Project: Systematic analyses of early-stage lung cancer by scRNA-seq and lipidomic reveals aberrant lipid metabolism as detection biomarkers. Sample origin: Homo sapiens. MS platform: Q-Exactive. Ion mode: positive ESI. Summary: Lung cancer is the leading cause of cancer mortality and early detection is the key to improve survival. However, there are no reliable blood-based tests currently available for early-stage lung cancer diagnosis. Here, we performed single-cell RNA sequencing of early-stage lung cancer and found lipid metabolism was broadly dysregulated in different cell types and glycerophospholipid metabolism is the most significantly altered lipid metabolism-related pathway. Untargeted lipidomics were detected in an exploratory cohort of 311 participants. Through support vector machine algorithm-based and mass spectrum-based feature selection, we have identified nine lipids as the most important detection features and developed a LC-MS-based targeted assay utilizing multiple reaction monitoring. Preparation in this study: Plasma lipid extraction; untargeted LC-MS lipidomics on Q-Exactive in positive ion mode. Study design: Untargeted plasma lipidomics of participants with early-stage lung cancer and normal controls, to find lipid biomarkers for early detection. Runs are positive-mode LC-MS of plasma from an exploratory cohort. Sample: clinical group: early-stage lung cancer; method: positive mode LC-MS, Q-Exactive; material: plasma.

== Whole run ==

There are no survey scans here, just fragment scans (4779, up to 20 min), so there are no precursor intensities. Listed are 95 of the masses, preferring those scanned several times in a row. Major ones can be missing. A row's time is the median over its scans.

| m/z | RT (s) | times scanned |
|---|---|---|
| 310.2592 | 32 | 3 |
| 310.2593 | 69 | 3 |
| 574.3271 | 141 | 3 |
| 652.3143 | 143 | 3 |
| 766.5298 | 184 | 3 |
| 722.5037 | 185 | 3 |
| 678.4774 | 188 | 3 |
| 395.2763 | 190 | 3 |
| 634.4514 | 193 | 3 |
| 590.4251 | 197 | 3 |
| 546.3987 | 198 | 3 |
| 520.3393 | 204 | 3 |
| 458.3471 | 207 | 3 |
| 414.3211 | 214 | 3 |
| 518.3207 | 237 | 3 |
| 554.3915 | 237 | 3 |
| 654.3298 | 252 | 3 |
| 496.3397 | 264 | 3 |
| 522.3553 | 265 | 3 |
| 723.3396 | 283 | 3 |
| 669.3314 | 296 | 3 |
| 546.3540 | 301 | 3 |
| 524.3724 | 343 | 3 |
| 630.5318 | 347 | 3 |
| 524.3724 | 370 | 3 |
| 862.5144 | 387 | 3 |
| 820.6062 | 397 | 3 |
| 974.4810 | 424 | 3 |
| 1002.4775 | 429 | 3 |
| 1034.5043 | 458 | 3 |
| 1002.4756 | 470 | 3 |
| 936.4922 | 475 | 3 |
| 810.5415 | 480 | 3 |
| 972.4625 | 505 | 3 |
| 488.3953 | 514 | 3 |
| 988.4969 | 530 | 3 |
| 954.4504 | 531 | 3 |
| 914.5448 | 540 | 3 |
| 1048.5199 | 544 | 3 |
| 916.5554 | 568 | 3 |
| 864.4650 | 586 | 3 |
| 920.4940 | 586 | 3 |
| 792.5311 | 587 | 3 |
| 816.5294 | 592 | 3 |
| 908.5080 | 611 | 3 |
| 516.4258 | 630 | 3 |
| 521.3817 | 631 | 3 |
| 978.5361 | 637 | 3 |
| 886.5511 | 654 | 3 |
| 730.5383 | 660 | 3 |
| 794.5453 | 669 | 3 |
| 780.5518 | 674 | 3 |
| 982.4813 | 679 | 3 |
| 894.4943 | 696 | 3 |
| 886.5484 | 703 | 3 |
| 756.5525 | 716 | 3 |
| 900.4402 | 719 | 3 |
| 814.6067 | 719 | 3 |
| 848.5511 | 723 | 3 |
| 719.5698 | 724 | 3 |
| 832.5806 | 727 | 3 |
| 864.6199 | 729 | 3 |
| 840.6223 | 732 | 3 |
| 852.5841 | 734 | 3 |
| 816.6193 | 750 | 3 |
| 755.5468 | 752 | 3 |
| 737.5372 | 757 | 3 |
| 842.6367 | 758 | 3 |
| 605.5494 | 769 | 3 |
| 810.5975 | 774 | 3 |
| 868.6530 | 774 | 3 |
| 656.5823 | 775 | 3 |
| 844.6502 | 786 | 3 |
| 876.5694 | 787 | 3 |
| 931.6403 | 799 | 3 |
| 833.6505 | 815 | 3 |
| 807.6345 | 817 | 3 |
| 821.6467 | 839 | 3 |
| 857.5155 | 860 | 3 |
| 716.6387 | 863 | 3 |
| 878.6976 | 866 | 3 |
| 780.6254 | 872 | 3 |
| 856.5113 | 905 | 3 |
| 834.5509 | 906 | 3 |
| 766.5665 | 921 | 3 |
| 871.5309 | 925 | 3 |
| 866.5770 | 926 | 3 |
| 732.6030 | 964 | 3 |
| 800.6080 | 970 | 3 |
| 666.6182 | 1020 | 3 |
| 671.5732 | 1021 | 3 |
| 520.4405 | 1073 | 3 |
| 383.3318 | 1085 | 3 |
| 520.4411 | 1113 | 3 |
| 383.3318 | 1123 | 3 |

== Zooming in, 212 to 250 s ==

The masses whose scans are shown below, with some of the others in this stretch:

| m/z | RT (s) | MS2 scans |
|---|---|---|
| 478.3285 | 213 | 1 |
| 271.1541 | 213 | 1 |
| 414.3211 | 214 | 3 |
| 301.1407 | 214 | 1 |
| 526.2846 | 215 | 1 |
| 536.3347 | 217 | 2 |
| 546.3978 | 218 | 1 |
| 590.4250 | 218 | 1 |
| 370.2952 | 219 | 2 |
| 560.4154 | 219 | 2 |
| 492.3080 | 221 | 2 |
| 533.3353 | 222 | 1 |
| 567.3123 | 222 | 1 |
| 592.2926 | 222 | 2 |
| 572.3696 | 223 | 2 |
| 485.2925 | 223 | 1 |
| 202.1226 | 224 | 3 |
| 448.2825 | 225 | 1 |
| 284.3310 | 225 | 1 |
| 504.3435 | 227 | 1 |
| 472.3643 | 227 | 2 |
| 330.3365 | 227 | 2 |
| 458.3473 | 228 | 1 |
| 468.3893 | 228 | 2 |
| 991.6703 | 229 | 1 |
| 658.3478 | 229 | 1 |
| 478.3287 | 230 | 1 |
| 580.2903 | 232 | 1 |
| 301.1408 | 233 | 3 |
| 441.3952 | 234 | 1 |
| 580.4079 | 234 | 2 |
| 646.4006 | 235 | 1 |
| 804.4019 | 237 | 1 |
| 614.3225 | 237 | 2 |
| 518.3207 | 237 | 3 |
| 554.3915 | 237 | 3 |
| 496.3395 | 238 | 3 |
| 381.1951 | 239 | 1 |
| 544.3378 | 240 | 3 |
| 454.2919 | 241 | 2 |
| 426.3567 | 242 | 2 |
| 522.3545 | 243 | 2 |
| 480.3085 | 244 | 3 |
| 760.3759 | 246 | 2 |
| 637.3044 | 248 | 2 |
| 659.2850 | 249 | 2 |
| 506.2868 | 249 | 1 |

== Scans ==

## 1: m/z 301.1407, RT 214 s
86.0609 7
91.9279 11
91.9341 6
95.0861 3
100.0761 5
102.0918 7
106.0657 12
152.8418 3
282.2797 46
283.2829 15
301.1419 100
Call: Small ions: 106.0657 C7H8N+, 95.0861 C7H11+, 86.0609 C4H8NO+.

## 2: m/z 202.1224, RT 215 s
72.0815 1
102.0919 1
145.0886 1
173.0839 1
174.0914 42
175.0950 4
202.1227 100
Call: Tentatively 6-ethoxy-2,4-dimethylquinoline, CCOc1ccc2nc(C)cc(C)c2c1 (C13H15NO, [M+H]+).
Peaks:
  174.0914: C11H12NO+ loss of C2H4
  202.1227: precursor
Structure candidates for C13H15NO [M+H]+, most likely first:
  6-ethoxy-2,4-dimethylquinoline, CCOc1ccc2nc(C)cc(C)c2c1 (67%)
  not listed (33%)

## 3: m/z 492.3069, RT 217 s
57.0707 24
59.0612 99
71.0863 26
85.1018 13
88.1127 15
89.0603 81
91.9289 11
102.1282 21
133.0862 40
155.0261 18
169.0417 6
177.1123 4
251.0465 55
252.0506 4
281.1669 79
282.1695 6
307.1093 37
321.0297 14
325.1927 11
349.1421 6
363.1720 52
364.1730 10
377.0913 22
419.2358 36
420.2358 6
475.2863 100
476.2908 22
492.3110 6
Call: Tentative composition C25H47ClNO6+.

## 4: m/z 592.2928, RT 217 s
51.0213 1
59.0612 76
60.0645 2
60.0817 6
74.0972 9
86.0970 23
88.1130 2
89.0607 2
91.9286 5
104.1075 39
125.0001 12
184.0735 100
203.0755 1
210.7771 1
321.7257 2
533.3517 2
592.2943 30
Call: Small ions: 104.1075 C5H14NO+, 86.0970 C5H12N+, 74.0972 C4H12N+, 60.0817 C3H10N+, 59.0612 C2H7N2+.

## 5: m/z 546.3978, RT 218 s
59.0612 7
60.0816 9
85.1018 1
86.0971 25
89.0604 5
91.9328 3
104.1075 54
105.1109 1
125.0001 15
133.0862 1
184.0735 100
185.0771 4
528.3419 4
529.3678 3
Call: Small ions: 104.1075 C5H14NO+, 86.0971 C5H12N+, 60.0816 C3H10N+, 59.0612 C2H7N2+.

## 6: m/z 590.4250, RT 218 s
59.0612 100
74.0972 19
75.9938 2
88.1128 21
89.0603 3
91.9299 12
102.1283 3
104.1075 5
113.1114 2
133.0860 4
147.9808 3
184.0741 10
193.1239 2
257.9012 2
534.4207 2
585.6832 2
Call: Composition C31H60NO9+; not identified further. A better scan would help confirm this. Much of the strong signal is not assigned to this ion.

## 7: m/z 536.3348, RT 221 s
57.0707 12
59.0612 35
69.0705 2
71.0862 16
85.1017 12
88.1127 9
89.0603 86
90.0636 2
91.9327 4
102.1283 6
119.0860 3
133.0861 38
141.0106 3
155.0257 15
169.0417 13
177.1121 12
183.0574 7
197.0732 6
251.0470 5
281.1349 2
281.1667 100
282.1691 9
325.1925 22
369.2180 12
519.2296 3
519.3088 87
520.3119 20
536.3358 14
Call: Precursor loses NH3 to 519.3088. Small ions: 102.1283 C6H16N+, 89.0603 C4H9O2+, 88.1127 C5H14N+, 85.1017 C6H13+, 71.0862 C5H11+, 59.0612 C2H7N2+, 57.0707 C4H9+.

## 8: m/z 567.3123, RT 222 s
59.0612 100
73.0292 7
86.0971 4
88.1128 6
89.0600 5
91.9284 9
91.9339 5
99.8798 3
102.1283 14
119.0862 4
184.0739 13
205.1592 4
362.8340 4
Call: Small ions: 102.1283 C6H16N+, 88.1128 C5H14N+, 73.0292 C3H5O2+, 59.0612 C2H7N2+.

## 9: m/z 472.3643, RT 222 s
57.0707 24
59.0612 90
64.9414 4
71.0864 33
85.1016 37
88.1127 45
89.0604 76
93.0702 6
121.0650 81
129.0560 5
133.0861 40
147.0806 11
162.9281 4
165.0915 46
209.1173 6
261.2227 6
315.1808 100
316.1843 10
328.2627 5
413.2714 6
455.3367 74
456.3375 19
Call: Tentative composition C26H50NO6+.
Peaks:
  57.0707: C4H9+
  71.0864: C5H11+
  85.1016: C6H13+
  93.0702: C7H9+
  121.0650: C8H9O+
  129.0560: C6H9O3+
  147.0806: C10H11O+
  165.0915: C10H13O2+
  209.1173: C12H17O3+
  315.1808: C16H27O6+
  455.3367: C26H47O6+ loss of NH3

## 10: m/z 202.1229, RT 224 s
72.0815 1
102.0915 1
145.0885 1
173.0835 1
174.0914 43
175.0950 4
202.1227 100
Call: Tentatively 6-ethoxy-2,4-dimethylquinoline, CCOc1ccc2nc(C)cc(C)c2c1 (C13H15NO, [M+H]+). Likely class: Quinolines and derivatives.
Peaks:
  174.0914: C11H12NO+ loss of C2H4
  202.1227: precursor
Structure candidates for C13H15NO [M+H]+, most likely first:
  6-ethoxy-2,4-dimethylquinoline, CCOc1ccc2nc(C)cc(C)c2c1 (67%)
  not listed (33%)

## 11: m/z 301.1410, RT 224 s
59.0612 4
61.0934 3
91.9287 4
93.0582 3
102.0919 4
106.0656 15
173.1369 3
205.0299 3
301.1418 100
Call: Small ions: 106.0656 C7H8N+, 59.0612 C2H7N2+. Formula candidates: C14H17N6O2+, score 0.11.

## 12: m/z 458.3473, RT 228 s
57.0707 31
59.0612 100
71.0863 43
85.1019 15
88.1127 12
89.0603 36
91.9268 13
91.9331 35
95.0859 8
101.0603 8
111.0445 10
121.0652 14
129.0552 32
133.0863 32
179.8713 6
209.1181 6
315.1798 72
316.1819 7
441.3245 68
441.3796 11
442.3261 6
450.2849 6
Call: Composition C25H48NO6+; not identified further.
Peaks:
  57.0707: C4H9+
  71.0863: C5H11+
  85.1019: C6H13+
  95.0859: C7H11+
  101.0603: C5H9O2+
  111.0445: C6H7O2+
  121.0652: C8H9O+
  129.0552: C6H9O3+
  209.1181: C12H17O3+
  315.1798: C16H27O6+
  441.3245: C25H45O6+ loss of NH3

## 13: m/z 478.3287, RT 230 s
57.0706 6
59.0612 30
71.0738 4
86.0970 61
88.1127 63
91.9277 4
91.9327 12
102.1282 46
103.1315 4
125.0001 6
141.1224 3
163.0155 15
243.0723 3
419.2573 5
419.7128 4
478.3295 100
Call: Likely the lipid LPC 16:0 (C24H50NO7P, [M+H-H2O]+).
Peaks:
  57.0706: C4H9+
  86.0970: C5H12N+
  88.1127: C5H14N+
  102.1282: C6H16N+
  125.0001: C2H6O4P+
  163.0155: C5H8O4P+
  419.2573: C21H40O6P+ loss of C3H9N
  478.3295: precursor

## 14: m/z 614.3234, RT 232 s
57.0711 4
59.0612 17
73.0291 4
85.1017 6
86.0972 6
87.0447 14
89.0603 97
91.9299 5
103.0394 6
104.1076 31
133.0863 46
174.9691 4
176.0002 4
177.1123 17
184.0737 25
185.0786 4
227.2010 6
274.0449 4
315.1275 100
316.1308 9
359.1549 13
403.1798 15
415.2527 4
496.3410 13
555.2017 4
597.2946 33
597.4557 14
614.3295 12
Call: Small ions: 104.1076 C5H14NO+, 103.0394 C4H7O3+, 89.0603 C4H9O2+, 87.0447 C4H7O2+, 86.0972 C5H12N+, 85.1017 C6H13+, 59.0612 C2H7N2+.

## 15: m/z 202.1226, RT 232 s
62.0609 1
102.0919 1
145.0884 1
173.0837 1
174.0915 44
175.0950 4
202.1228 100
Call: Tentatively 6-ethoxy-2,4-dimethylquinoline, CCOc1ccc2nc(C)cc(C)c2c1 (C13H15NO, [M+H]+).
Peaks:
  174.0915: C11H12NO+ loss of C2H4
  202.1228: precursor
Structure candidates for C13H15NO [M+H]+, most likely first:
  6-ethoxy-2,4-dimethylquinoline, CCOc1ccc2nc(C)cc(C)c2c1 (66%)
  not listed (34%)

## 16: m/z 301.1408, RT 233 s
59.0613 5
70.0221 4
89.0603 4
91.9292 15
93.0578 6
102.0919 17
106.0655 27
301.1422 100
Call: Small ions: 106.0655 C7H8N+, 89.0603 C4H9O2+, 59.0613 C2H7N2+.

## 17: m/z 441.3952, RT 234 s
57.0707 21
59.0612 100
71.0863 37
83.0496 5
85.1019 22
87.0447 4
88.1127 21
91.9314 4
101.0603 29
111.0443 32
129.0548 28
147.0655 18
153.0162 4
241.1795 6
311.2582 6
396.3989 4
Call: Ion C27H53O4+, likely [M+H]+ of C27H52O4; structure open. Likely class: Fatty Acyls.
Peaks:
  57.0707: C4H9+
  71.0863: C5H11+
  83.0496: C5H7O+
  85.1019: C6H13+
  101.0603: C5H9O2+
  111.0443: C6H7O2+
  129.0548: C6H9O3+
  147.0655: C6H11O4+
  241.1795: C14H25O3+
  311.2582: C19H35O3+
Structure candidates for C27H52O4 [M+H]+, most likely first:
  CCCCCCCCCCCCCOC(=O)CCCCC(=O)OCCCCCCCC (in silico) (14%)
  not listed (86%)

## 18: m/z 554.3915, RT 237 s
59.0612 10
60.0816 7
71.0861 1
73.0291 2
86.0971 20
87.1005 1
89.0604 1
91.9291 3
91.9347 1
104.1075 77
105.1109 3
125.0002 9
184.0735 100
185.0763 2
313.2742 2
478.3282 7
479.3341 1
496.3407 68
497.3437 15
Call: Ion C26H57N3O7P+, likely [M+NH4]+ of C26H53N2O7P; structure open.
Peaks:
  59.0612: C2H7N2+
  60.0816: C3H10N+
  86.0971: C5H12N+
  104.1075: C5H14NO+
  125.0002: C2H6O4P+
  478.3282: C24H49NO6P+ loss of C2H8N2O
  496.3407: C24H51NO7P+ loss of C2H6N2

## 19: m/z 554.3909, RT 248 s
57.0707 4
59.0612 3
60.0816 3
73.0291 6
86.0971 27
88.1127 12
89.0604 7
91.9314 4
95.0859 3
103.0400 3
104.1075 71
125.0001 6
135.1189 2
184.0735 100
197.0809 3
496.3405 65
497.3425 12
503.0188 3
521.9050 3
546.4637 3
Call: Ion C26H57N3O7P+, likely [M+NH4]+ of C26H53N2O7P; structure open.
Peaks:
  73.0291: C3H5O2+
  86.0971: C5H12N+
  88.1127: C5H14N+
  104.1075: C5H14NO+
  125.0001: C2H6O4P+
  496.3405: C24H51NO7P+ loss of C2H6N2

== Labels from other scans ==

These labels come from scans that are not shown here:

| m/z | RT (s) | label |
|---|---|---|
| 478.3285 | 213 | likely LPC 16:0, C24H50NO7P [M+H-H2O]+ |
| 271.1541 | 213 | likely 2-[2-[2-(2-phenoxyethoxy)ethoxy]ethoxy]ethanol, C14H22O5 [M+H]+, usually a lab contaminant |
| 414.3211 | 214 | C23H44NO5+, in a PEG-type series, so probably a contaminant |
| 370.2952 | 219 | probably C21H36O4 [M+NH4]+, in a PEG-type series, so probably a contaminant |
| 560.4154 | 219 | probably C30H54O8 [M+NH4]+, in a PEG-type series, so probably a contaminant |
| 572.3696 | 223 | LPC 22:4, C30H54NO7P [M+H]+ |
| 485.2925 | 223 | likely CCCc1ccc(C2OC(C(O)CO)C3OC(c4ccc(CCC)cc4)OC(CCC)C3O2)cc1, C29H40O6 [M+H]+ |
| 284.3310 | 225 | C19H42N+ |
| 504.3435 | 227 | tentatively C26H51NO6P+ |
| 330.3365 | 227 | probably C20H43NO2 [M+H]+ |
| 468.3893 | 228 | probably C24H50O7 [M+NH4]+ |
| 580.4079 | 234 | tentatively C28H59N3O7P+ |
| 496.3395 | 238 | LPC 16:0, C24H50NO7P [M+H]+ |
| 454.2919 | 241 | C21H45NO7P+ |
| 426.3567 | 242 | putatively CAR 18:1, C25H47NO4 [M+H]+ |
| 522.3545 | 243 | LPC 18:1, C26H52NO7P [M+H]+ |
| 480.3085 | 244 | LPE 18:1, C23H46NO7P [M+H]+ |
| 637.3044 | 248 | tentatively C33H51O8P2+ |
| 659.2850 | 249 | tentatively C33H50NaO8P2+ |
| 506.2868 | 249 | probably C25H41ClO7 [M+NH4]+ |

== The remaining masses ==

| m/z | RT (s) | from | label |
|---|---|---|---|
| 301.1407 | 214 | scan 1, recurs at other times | unknown (perhaps background, or a peak's tail) |
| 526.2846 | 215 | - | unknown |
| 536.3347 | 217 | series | probably an ethoxylated polymer, one of a series 44.026 Da apart in neutral mass |
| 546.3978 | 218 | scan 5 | unknown |
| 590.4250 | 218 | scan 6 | probably C31H60NO9+ (the spectrum may be mixed), in a PEG-type series, so probably a contaminant |
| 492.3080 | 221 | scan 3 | tentatively C25H47ClNO6+, in a PEG-type series, so probably a contaminant |
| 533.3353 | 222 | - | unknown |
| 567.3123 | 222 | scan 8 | unknown |
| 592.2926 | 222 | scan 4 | unknown |
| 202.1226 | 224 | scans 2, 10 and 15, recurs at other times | tentatively 6-ethoxy-2,4-dimethylquinoline, C13H15NO [M+H]+ (perhaps background, or a peak's tail) |
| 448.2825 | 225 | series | probably an ethoxylated polymer, one of a series 44.026 Da apart in neutral mass |
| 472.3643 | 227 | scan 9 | tentatively C26H50NO6+, in a PEG-type series, so probably a contaminant |
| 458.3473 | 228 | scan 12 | C25H48NO6+, in a PEG-type series, so probably a contaminant |
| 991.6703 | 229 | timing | probably [2M+H]+ of the molecule that gives 478.3287 (likely LPC 16:0) |
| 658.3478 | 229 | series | probably an ethoxylated polymer, one of a series 44.026 Da apart in neutral mass |
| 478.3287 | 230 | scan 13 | likely LPC 16:0, C24H50NO7P [M+H-H2O]+ |
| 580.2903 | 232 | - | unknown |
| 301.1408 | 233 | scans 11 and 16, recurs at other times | unknown (perhaps background, or a peak's tail) |
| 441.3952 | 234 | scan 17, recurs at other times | probably C27H52O4 [M+H]+ (perhaps background, or a peak's tail) |
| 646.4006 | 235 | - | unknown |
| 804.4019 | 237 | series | probably an ethoxylated polymer, one of a series 44.026 Da apart in neutral mass |
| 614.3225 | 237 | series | probably an ethoxylated polymer, one of a series 44.026 Da apart in neutral mass |
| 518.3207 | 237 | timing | probably [M+Na]+ of the molecule that gives 496.3395 (LPC 16:0) |
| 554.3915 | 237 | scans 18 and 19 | probably C26H53N2O7P [M+NH4]+ |
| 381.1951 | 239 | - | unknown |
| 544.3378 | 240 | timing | probably [M+Na]+ of the molecule that gives 522.3545 (LPC 18:1) |
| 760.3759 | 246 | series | probably an ethoxylated polymer, one of a series 44.026 Da apart in neutral mass |

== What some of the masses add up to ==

- At 230 s, 2 masses probably come from one molecule, likely LPC 16:0 (C24H50NO7P): 478.3287 [M+H-H2O]+ and 991.6703 [2M+H]+.
- At 238 s, 2 masses probably come from one molecule, LPC 16:0 (C24H50NO7P): 496.3395 [M+H]+ and 518.3207 [M+Na]+.
- At 243 s, 2 masses probably come from one molecule, LPC 18:1 (C26H52NO7P): 522.3545 [M+H]+ and 544.3378 [M+Na]+.